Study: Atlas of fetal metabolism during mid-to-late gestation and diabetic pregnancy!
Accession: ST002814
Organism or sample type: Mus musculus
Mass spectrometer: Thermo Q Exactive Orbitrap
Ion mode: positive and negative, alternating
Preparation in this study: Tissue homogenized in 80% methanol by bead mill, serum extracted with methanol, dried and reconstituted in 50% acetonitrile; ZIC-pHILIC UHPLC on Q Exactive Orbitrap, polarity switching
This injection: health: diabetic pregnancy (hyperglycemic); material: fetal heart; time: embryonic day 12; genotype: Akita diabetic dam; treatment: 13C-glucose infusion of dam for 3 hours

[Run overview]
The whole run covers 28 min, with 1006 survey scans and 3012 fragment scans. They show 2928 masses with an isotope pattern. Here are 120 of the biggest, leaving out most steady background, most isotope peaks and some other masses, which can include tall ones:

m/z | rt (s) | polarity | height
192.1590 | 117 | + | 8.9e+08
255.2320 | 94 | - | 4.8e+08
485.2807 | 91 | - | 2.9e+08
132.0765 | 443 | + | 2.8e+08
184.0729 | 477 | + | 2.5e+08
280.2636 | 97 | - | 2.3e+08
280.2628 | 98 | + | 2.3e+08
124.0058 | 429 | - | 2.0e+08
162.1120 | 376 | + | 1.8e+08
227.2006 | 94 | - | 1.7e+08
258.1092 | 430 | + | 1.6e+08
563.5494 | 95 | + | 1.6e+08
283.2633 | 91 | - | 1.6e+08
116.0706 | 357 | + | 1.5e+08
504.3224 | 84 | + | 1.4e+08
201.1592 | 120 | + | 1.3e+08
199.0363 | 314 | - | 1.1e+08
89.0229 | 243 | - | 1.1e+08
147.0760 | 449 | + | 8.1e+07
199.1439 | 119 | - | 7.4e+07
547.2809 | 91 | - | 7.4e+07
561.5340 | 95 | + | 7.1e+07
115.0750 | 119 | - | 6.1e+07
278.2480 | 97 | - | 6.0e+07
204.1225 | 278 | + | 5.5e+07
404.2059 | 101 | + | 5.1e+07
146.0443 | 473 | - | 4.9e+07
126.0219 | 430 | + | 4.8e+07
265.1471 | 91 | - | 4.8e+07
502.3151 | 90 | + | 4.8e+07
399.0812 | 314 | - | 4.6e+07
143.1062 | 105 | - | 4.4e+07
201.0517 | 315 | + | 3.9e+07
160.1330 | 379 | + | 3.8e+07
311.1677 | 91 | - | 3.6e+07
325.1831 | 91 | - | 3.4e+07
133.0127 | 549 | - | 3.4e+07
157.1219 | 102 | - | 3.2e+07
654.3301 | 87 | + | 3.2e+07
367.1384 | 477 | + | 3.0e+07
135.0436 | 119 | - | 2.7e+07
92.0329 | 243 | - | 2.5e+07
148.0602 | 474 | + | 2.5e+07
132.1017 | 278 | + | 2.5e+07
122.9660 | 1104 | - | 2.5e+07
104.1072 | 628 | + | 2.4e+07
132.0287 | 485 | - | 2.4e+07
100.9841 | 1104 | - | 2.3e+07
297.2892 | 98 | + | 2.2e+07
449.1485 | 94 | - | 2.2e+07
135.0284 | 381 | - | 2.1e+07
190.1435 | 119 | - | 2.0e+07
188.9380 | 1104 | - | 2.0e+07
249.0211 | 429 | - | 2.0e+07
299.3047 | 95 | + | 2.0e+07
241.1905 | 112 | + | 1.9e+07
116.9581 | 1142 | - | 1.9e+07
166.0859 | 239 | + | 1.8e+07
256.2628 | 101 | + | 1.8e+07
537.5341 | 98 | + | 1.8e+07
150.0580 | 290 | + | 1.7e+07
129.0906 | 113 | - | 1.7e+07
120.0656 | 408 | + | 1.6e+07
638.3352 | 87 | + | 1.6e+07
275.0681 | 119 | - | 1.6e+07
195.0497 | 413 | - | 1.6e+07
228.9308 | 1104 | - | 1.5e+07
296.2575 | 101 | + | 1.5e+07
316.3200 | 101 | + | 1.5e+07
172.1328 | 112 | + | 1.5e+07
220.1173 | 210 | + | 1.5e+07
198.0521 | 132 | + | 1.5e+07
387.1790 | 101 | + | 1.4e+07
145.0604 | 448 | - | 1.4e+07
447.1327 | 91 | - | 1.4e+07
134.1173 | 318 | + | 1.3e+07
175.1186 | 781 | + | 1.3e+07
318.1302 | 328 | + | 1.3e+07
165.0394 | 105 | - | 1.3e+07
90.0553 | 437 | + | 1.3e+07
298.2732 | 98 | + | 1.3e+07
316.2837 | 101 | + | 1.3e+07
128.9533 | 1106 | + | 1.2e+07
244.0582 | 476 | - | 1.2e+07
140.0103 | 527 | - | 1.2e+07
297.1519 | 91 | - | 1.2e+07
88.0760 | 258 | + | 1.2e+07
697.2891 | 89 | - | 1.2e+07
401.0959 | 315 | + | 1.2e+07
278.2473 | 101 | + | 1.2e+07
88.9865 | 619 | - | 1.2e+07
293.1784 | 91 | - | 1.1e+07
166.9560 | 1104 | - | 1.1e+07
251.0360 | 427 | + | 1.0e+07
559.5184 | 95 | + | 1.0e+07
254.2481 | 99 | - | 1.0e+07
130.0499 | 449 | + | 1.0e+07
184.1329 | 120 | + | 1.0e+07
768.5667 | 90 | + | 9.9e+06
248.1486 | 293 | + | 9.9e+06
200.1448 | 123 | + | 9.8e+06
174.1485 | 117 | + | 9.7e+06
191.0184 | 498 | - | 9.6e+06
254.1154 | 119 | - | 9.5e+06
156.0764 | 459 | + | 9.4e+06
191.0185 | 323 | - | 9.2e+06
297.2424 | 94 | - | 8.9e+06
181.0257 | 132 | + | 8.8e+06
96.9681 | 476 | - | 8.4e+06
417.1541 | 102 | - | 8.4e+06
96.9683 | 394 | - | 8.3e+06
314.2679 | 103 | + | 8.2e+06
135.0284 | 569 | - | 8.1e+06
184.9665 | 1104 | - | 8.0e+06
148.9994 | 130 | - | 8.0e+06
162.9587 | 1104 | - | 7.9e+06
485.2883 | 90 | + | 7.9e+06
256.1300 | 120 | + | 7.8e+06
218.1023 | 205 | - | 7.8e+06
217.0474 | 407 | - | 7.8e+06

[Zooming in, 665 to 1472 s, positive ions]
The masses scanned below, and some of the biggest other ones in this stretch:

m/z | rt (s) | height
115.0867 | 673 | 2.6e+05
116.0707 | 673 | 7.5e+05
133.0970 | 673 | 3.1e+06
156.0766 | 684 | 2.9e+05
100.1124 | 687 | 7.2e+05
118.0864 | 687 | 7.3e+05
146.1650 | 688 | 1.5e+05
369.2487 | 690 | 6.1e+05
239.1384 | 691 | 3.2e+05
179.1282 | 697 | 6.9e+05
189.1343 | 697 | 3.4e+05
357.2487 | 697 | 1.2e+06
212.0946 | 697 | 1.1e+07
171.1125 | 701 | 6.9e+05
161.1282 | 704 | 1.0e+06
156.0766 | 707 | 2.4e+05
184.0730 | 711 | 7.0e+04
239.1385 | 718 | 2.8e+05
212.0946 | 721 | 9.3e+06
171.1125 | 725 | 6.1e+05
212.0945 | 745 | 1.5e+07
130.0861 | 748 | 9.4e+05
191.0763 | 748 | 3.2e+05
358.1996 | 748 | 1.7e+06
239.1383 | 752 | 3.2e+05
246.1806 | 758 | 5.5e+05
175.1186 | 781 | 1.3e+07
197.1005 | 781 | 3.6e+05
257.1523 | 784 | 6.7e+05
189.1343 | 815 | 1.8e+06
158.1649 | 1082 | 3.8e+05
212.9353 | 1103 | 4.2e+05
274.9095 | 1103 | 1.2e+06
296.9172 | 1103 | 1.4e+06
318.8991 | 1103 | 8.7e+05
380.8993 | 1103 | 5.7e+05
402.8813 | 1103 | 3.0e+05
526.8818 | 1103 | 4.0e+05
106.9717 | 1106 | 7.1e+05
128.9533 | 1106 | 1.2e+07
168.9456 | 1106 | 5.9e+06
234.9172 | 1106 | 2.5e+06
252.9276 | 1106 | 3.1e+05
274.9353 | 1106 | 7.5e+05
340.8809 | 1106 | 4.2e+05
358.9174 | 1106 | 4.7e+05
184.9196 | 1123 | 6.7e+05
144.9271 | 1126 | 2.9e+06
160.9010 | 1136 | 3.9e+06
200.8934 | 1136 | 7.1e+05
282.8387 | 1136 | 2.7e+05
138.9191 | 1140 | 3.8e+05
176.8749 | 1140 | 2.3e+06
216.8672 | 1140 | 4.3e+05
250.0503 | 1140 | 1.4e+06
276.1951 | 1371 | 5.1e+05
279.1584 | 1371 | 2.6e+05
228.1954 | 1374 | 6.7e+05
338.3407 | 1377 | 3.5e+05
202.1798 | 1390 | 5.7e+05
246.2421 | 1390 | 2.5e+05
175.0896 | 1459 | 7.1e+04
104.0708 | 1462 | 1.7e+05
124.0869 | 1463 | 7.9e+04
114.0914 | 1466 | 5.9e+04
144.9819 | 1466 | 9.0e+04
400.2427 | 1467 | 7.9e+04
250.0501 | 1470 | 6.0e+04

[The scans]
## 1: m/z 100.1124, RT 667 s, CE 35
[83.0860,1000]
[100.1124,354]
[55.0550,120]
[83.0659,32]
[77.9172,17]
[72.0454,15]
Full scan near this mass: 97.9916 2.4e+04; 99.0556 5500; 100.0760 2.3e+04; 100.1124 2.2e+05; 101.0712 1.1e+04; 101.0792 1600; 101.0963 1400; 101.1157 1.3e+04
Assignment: The ion is C6H14N+. Confidence 1.00.
Fragment ions: 100.1124 = precursor; 83.0860 = C6H11+ loss of NH3; 55.0550 = C4H7+ loss of C2H7N

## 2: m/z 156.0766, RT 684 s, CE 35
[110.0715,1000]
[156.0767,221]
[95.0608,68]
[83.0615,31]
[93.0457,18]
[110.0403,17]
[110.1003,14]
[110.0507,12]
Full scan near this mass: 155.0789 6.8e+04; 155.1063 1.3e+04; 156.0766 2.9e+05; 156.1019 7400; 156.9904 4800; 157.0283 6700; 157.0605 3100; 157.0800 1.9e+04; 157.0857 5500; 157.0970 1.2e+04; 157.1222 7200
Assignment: C6H9N3O2, seen as [M+H]+; assigned to histidine, NC(Cc1c[nH]cn1)C(=O)O. Confidence 0.90.
Fragment ions: 156.0767 = precursor; 110.0715 = C5H8N3+ histidine immonium; 95.0608 = C5H7N2+ loss of CH3NO2
Chance of each structure for C6H9N3O2 [M+H]+: histidine, NC(Cc1c[nH]cn1)C(=O)O: 0.90; other: 0.10

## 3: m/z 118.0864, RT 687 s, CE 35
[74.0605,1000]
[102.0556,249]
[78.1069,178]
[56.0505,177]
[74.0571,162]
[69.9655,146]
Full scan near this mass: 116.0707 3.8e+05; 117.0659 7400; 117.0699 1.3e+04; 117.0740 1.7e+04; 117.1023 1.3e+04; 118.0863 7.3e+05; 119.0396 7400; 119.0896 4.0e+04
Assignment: The ion is C5H12NO2+. Confidence 0.99.
Fragment ions: 102.0556 = C4H8NO2+ loss of CH4; 74.0605 = C3H8NO+ loss of C2H4O; 56.0505 = C3H6N+ loss of C2H6O2

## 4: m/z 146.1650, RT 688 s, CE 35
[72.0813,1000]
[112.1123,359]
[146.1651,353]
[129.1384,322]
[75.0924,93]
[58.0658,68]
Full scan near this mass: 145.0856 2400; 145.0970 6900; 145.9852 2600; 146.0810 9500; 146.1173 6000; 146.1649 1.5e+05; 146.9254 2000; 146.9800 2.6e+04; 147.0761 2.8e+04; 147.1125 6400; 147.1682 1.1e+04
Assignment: C7H19N3, seen as [M+H]+. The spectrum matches spermidine, C(N)CCNCCCCN (MSI level 2).
Fragment ions: 146.1651 = precursor; 129.1384 = C7H17N2+ loss of NH3; 75.0924 = C3H11N2+ loss of C4H9N; 72.0813 = C4H10N+ loss of C3H10N2; 58.0658 = C3H8N+ loss of C4H12N2

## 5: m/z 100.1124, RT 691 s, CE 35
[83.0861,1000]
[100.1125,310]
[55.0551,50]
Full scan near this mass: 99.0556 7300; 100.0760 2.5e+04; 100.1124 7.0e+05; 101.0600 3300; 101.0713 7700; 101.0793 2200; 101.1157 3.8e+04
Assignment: The ion is C6H14N+. Confidence 1.00. Class: Organonitrogen compounds.
Fragment ions: 100.1125 = precursor; 83.0861 = C6H11+ loss of NH3; 55.0551 = C4H7+ loss of C2H7N

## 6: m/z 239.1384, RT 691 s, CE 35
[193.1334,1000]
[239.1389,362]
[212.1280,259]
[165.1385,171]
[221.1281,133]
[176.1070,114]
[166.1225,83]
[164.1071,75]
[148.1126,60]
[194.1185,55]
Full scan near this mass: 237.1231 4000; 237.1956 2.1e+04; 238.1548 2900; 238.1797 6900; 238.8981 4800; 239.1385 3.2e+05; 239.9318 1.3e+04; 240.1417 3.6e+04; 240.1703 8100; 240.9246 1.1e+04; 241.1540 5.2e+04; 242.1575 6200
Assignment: The ion is C12H19N2O3+. Confidence 0.98. Class: Carboxylic acids and derivatives.
Fragment ions: 239.1389 = precursor; 221.1281 = C12H17N2O2+ loss of H2O; 212.1280 = C11H18NO3+ loss of HCN; 194.1185 = C11H16NO2+ loss of CH3NO; 193.1334 = C11H17N2O+ loss of CH2O2; 176.1070 = C11H14NO+ loss of CH5NO2; 166.1225 = C10H16NO+ loss of C2H3NO2; 165.1385 = C10H17N2+ loss of C2H2O3; 164.1071 = C10H14NO+ loss of C2H5NO2; 148.1126 = C10H14N+ loss of C2H5NO3
Chance of each structure for C12H18N2O3 [M+H]+: O=C(O)C1C2CNCC(C2)C2CCCC(=O)N21: 0.04; 2-amino-6-(2-formyl-5-methylpyrrol-1-yl)hexanoic acid, Cc1ccc(C=O)n1CCCCC(N)C(=O)O (in silico): 0.04; O=C(O)C1CC2(CN1)CC1(CCCC1)NC2=O: 0.03; other: 0.89

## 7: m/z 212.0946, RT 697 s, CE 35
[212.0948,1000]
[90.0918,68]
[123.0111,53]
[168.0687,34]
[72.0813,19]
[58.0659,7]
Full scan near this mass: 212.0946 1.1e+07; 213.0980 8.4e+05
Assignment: The ion is C7H18NO4S+. Confidence 1.00.
Fragment ions: 212.0948 = precursor; 168.0687 = C5H14NO3S+ loss of C2H4O; 123.0111 = C3H7O3S+ loss of C4H11NO; 90.0918 = C4H12NO+; 72.0813 = C4H10N+; 58.0659 = C3H8N+

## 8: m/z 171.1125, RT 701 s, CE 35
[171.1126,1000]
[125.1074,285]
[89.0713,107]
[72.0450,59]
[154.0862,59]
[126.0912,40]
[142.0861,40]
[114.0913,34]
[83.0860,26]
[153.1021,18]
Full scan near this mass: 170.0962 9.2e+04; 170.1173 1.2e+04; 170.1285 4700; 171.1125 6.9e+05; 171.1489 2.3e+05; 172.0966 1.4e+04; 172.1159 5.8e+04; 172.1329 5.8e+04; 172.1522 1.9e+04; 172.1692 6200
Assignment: The ion is C8H15N2O2+. Confidence 0.99.
Fragment ions: 171.1126 = precursor; 154.0862 = C8H12NO2+ loss of NH3; 153.1021 = C8H13N2O+ loss of H2O; 142.0861 = C7H12NO2+ loss of CH3N; 126.0912 = C7H12NO+ loss of CH3NO; 125.1074 = C7H13N2+ loss of CH2O2; 114.0913 = C6H12NO+ loss of C2H3NO; 89.0713 = C3H9N2O+ loss of C5H6O; 83.0860 = C6H11+ loss of C2H4N2O2; 72.0450 = C3H6NO+ loss of C5H9NO
Chance of each structure for C8H14N2O2 [M+H]+: 1,5-diazecane-2,6-dione, O=C1CCCCNC(=O)CCN1: 0.10; other: 0.90

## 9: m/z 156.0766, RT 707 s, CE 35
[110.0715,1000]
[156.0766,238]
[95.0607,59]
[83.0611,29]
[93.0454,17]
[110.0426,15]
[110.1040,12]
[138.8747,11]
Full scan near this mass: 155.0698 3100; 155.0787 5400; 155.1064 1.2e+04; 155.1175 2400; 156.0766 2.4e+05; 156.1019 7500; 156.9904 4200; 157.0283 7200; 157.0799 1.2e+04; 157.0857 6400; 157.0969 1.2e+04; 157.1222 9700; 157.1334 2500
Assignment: C6H9N3O2, seen as [M+H]+; assigned to histidine, NC(Cc1c[nH]cn1)C(=O)O. Confidence 0.90.
Fragment ions: 156.0766 = precursor; 110.0715 = C5H8N3+ histidine immonium; 95.0607 = C5H7N2+ loss of CH3NO2
Chance of each structure for C6H9N3O2 [M+H]+: histidine, NC(Cc1c[nH]cn1)C(=O)O: 0.90; other: 0.10

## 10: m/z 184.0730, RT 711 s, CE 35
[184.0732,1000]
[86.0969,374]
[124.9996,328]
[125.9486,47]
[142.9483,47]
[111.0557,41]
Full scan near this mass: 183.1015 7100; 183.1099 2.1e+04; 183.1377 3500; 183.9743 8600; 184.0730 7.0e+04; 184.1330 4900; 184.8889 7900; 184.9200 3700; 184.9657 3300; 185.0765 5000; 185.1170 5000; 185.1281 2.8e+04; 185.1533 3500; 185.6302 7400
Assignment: The ion is C5H15NO4P+. Confidence 0.99.
Fragment ions: 184.0732 = precursor; 124.9996 = C2H6O4P+ loss of C3H9N; 86.0969 = C5H12N+ loss of H3PO4

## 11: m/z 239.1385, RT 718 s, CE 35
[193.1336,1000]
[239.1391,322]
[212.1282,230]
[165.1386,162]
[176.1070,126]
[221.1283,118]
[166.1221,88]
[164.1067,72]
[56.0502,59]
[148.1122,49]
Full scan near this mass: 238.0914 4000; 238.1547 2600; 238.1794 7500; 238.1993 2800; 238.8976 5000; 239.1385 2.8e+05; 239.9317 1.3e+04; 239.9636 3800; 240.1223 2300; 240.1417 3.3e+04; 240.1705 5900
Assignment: The ion is C12H19N2O3+. Confidence 0.98.
Fragment ions: 239.1391 = precursor; 221.1283 = C12H17N2O2+ loss of H2O; 212.1282 = C11H18NO3+ loss of HCN; 193.1336 = C11H17N2O+ loss of CH2O2; 176.1070 = C11H14NO+ loss of CH5NO2; 166.1221 = C10H16NO+ loss of C2H3NO2; 165.1386 = C10H17N2+ loss of C2H2O3; 164.1067 = C10H14NO+ loss of C2H5NO2; 148.1122 = C10H14N+ loss of C2H5NO3; 56.0502 = C3H6N+
Chance of each structure for C12H18N2O3 [M+H]+: O=C(O)C1C2CNCC(C2)C2CCCC(=O)N21: 0.04; 2-amino-6-(2-formyl-5-methylpyrrol-1-yl)hexanoic acid, Cc1ccc(C=O)n1CCCCC(N)C(=O)O (in silico): 0.04; O=C(O)C1CC2(CN1)CC1(CCCC1)NC2=O: 0.03; other: 0.89

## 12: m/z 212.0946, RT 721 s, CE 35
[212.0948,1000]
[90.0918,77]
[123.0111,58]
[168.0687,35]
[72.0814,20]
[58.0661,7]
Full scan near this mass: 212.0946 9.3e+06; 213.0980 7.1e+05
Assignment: The ion is C7H18NO4S+. Confidence 1.00.
Fragment ions: 212.0948 = precursor; 168.0687 = C5H14NO3S+ loss of C2H4O; 123.0111 = C3H7O3S+ loss of C4H11NO; 90.0918 = C4H12NO+; 72.0814 = C4H10N+; 58.0661 = C3H8N+

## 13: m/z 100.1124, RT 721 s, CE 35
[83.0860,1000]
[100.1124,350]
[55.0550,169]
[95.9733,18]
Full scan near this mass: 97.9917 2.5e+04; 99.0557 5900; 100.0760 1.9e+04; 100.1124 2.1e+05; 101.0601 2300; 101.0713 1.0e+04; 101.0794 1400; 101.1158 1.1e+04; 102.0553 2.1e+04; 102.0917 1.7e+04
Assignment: The ion is C6H14N+. Confidence 1.00.
Fragment ions: 100.1124 = precursor; 83.0860 = C6H11+ loss of NH3; 55.0550 = C4H7+ loss of C2H7N

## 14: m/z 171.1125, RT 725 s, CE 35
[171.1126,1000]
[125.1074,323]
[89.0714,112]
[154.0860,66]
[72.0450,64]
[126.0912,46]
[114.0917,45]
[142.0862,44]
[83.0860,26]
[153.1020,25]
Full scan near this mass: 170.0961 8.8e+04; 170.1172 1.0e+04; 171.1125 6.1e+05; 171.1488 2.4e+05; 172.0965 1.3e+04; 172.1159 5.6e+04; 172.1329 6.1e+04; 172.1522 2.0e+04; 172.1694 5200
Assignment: The ion is C8H15N2O2+. Confidence 0.99.
Fragment ions: 171.1126 = precursor; 154.0860 = C8H12NO2+ loss of NH3; 153.1020 = C8H13N2O+ loss of H2O; 142.0862 = C7H12NO2+ loss of CH3N; 126.0912 = C7H12NO+ loss of CH3NO; 125.1074 = C7H13N2+ loss of CH2O2; 114.0917 = C6H12NO+ loss of C2H3NO; 89.0714 = C3H9N2O+ loss of C5H6O; 83.0860 = C6H11+ loss of C2H4N2O2; 72.0450 = C3H6NO+ loss of C5H9NO
Chance of each structure for C8H14N2O2 [M+H]+: 1,5-diazecane-2,6-dione, O=C1CCCCNC(=O)CCN1: 0.10; other: 0.90

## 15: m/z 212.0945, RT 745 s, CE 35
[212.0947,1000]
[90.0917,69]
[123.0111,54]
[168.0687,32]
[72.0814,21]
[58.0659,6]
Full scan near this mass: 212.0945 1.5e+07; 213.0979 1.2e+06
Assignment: The ion is C7H18NO4S+. Confidence 1.00. Class: Organic sulfonic acids and derivatives.
Fragment ions: 212.0947 = precursor; 168.0687 = C5H14NO3S+ loss of C2H4O; 123.0111 = C3H7O3S+ loss of C4H11NO; 90.0917 = C4H12NO+; 72.0814 = C4H10N+; 58.0659 = C3H8N+

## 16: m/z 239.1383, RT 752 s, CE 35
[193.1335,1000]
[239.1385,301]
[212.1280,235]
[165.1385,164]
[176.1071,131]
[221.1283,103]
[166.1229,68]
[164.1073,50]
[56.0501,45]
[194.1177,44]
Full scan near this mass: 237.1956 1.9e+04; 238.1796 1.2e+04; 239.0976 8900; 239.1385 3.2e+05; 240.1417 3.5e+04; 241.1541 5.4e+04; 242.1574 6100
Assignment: The ion is C12H19N2O3+. Confidence 0.98.
Fragment ions: 239.1385 = precursor; 221.1283 = C12H17N2O2+ loss of H2O; 212.1280 = C11H18NO3+ loss of HCN; 194.1177 = C11H16NO2+ loss of CH3NO; 193.1335 = C11H17N2O+ loss of CH2O2; 176.1071 = C11H14NO+ loss of CH5NO2; 166.1229 = C10H16NO+ loss of C2H3NO2; 165.1385 = C10H17N2+ loss of C2H2O3; 164.1073 = C10H14NO+ loss of C2H5NO2; 56.0501 = C3H6N+
Chance of each structure for C12H18N2O3 [M+H]+: O=C(O)C1C2CNCC(C2)C2CCCC(=O)N21: 0.04; 2-amino-6-(2-formyl-5-methylpyrrol-1-yl)hexanoic acid, Cc1ccc(C=O)n1CCCCC(N)C(=O)O (in silico): 0.04; O=C(O)C1CC2(CN1)CC1(CCCC1)NC2=O: 0.03; other: 0.89

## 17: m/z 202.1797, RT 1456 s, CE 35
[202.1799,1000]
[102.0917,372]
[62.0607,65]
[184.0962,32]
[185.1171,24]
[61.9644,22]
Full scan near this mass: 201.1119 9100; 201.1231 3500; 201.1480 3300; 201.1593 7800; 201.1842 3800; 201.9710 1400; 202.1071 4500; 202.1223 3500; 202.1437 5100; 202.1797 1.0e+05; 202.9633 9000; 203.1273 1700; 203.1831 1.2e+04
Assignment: [M+H]+ of C11H23NO2, probably 4-Hydroxy-1-(2-hydroxyethyl)-2,2,6,6-tetramethylpiperidine, CC1(C)CC(O)CC(C)(C)N1CCO. Confidence 0.77.
Fragment ions: 202.1799 = precursor; 102.0917 = C5H12NO+; 62.0607 = C2H8NO+
Chance of each structure for C11H23NO2 [M+H]+: 4-Hydroxy-1-(2-hydroxyethyl)-2,2,6,6-tetramethylpiperidine, CC1(C)CC(O)CC(C)(C)N1CCO: 0.77; other: 0.23

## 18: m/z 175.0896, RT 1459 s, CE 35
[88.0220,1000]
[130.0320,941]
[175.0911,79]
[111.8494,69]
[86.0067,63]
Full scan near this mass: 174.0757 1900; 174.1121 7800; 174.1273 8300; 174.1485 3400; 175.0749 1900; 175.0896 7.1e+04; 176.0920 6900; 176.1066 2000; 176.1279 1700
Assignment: Tentatively N,N-dimethylmorpholine-4-carbothioamide, CN(C)C(=S)N1CCOCC1 (C7H14N2OS, [M+H]+). Confidence 0.59.
Fragment ions: 175.0911 = precursor; 130.0320 = C5H8NOS+ loss of C2H7N; 88.0220 = C3H6NS+ loss of C4H9NO; 86.0067 = C3H4NS+ loss of C4H11NO
Chance of each structure for C7H14N2OS [M+H]+: N,N-dimethylmorpholine-4-carbothioamide, CN(C)C(=S)N1CCOCC1: 0.59; other: 0.41

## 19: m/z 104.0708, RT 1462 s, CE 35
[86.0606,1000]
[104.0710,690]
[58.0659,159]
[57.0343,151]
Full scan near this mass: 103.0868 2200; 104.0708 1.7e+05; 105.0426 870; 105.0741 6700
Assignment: Tentatively 3-aminoisobutanoic acid, CC(CN)C(=O)O (C4H9NO2, [M+H]+). Confidence 0.62.
Fragment ions: 104.0710 = precursor; 86.0606 = C4H8NO+ loss of H2O; 58.0659 = C3H8N+ loss of CH2O2; 57.0343 = C3H5O+ loss of CH5NO
Chance of each structure for C4H9NO2 [M+H]+: 3-aminoisobutanoic acid, CC(CN)C(=O)O: 0.62; other: 0.38

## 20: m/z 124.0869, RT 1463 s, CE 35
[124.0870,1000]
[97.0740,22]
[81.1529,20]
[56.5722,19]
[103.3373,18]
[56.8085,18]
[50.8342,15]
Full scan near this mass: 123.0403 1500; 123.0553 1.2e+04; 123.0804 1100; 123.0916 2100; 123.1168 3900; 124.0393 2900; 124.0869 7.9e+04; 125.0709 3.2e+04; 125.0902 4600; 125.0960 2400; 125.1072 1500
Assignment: The ion is C6H10N3+. This scan alone may not settle the call.

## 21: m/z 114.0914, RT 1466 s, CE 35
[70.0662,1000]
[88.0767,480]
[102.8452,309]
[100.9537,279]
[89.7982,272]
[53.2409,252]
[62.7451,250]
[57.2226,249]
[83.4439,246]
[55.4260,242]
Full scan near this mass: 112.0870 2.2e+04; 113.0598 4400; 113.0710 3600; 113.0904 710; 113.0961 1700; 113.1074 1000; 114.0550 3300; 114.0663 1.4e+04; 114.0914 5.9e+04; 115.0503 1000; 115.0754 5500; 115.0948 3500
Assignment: Ion formula probably C6H12NO+. Some main peaks are unassigned, so the spectrum may be mixed.

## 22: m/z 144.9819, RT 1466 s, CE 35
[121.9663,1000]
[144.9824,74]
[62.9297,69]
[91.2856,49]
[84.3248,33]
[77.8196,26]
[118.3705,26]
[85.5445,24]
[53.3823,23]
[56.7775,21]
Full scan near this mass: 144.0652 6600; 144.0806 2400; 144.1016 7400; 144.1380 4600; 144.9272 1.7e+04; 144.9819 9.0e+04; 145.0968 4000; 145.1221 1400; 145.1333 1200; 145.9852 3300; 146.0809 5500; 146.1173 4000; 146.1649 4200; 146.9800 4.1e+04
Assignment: Reads as inorganic or metal-containing ion. This scan alone may not settle the call. Confidence 0.78.

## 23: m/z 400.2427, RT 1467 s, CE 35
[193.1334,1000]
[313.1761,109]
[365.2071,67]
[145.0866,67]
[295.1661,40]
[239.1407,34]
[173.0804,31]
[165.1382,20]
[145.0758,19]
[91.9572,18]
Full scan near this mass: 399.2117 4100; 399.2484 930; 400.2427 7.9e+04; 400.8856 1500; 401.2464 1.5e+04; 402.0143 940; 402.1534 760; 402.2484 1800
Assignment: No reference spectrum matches. Tentative formulas, best first: C19H34N3O6+, score 0.82. Top candidate: [M+H]+ of C19H33N3O6. Under C19H34N3O6+: fragment formulas: 365.2071 C19H29N2O5+, 313.1761 C15H25N2O5+, 193.1334 C11H17N2O+, 145.0866 C7H13O3+.

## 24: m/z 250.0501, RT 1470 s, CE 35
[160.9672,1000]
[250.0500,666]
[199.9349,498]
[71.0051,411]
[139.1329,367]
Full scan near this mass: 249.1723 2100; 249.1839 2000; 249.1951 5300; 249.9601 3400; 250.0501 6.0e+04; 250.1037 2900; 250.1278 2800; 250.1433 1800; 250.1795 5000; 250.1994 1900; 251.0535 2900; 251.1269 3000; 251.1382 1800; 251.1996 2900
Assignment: The ion is C7H17KNO4S+. This ion alone may not settle the call.

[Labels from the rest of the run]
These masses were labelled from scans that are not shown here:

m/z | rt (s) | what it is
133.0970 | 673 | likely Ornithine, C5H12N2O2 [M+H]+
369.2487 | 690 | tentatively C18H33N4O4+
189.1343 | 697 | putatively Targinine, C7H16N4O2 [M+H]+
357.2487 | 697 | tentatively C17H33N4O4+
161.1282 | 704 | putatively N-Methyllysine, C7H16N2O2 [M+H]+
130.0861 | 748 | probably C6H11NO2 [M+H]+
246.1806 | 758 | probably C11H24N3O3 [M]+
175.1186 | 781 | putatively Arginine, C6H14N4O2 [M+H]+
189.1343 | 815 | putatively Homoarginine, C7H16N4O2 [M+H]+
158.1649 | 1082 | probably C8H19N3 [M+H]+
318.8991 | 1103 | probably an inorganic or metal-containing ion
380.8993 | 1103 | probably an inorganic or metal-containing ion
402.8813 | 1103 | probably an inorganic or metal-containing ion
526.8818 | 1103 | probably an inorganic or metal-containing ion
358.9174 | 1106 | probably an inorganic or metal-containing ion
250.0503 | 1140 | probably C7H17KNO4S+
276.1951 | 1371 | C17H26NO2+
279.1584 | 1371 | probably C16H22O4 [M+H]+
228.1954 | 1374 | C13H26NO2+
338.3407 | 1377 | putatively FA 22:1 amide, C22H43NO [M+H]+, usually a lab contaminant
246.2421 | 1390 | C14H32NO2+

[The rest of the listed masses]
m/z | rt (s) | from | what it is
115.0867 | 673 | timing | probably [M+H-H2O]+ of the molecule that gives 133.0970 (likely Ornithine)
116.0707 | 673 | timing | probably [M+H-NH3]+ of the molecule that gives 133.0970 (likely Ornithine)
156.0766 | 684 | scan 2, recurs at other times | histidine, C6H9N3O2 [M+H]+ (perhaps background, or a peak's tail)
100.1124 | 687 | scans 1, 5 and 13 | C6H14N+
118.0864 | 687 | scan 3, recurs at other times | C5H12NO2+ (perhaps background, or a peak's tail)
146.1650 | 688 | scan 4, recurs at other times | putatively spermidine, C7H19N3 [M+H]+ (perhaps background, or a peak's tail)
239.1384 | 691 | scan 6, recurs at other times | C12H19N2O3+ (perhaps background, or a peak's tail)
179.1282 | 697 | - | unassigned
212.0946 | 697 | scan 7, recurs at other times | C7H18NO4S+ (perhaps background, or a peak's tail)
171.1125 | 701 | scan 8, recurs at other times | C8H15N2O2+ (perhaps background, or a peak's tail)
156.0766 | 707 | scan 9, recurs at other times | histidine, C6H9N3O2 [M+H]+ (perhaps background, or a peak's tail)
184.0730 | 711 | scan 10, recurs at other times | C5H15NO4P+ (perhaps background, or a peak's tail)
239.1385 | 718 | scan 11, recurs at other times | C12H19N2O3+ (perhaps background, or a peak's tail)
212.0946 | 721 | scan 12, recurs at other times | C7H18NO4S+ (perhaps background, or a peak's tail)
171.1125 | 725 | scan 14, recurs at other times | C8H15N2O2+ (perhaps background, or a peak's tail)
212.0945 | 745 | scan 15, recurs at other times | C7H18NO4S+ (perhaps background, or a peak's tail)
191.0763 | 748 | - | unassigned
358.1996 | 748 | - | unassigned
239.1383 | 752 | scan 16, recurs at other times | C12H19N2O3+ (perhaps background, or a peak's tail)
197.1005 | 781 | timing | probably [M+Na]+ of the molecule that gives 175.1186 (putatively Arginine)
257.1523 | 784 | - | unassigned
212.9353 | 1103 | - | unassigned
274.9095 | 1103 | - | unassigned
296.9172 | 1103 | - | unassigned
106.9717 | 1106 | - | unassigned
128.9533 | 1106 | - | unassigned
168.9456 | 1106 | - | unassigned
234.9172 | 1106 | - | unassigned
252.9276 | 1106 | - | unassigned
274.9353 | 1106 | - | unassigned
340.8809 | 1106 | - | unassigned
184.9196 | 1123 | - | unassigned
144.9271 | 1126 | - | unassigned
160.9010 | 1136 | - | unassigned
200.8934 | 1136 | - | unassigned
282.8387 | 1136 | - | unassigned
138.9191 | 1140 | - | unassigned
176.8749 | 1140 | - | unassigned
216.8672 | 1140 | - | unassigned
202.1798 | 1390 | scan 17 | likely 4-Hydroxy-1-(2-hydroxyethyl)-2,2,6,6-tetramethylpiperidine, C11H23NO2 [M+H]+, usually a lab contaminant
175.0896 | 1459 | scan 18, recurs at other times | tentatively N,N-dimethylmorpholine-4-carbothioamide, C7H14N2OS [M+H]+ (perhaps background, or a peak's tail)
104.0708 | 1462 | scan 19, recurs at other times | tentatively 3-aminoisobutanoic acid, C4H9NO2 [M+H]+ (perhaps background, or a peak's tail)
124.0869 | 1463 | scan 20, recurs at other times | probably C6H10N3+ (perhaps background, or a peak's tail)
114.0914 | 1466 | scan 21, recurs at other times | tentatively C6H12NO+ (the spectrum may be mixed) (perhaps background, or a peak's tail)
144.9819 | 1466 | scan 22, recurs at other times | probably an inorganic or metal-containing ion (perhaps background, or a peak's tail)
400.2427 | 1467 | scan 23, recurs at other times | unassigned (perhaps background, or a peak's tail)
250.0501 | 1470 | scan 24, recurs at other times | probably C7H17KNO4S+ (perhaps background, or a peak's tail)

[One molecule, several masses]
- At 673 s, 3 masses probably come from one molecule, likely Ornithine (C5H12N2O2): 133.0970 [M+H]+, 115.0867 [M+H-H2O]+ and 116.0707 [M+H-NH3]+.
- At 781 s, 2 masses probably come from one molecule, putatively Arginine (C6H14N4O2): 175.1186 [M+H]+ and 197.1005 [M+Na]+.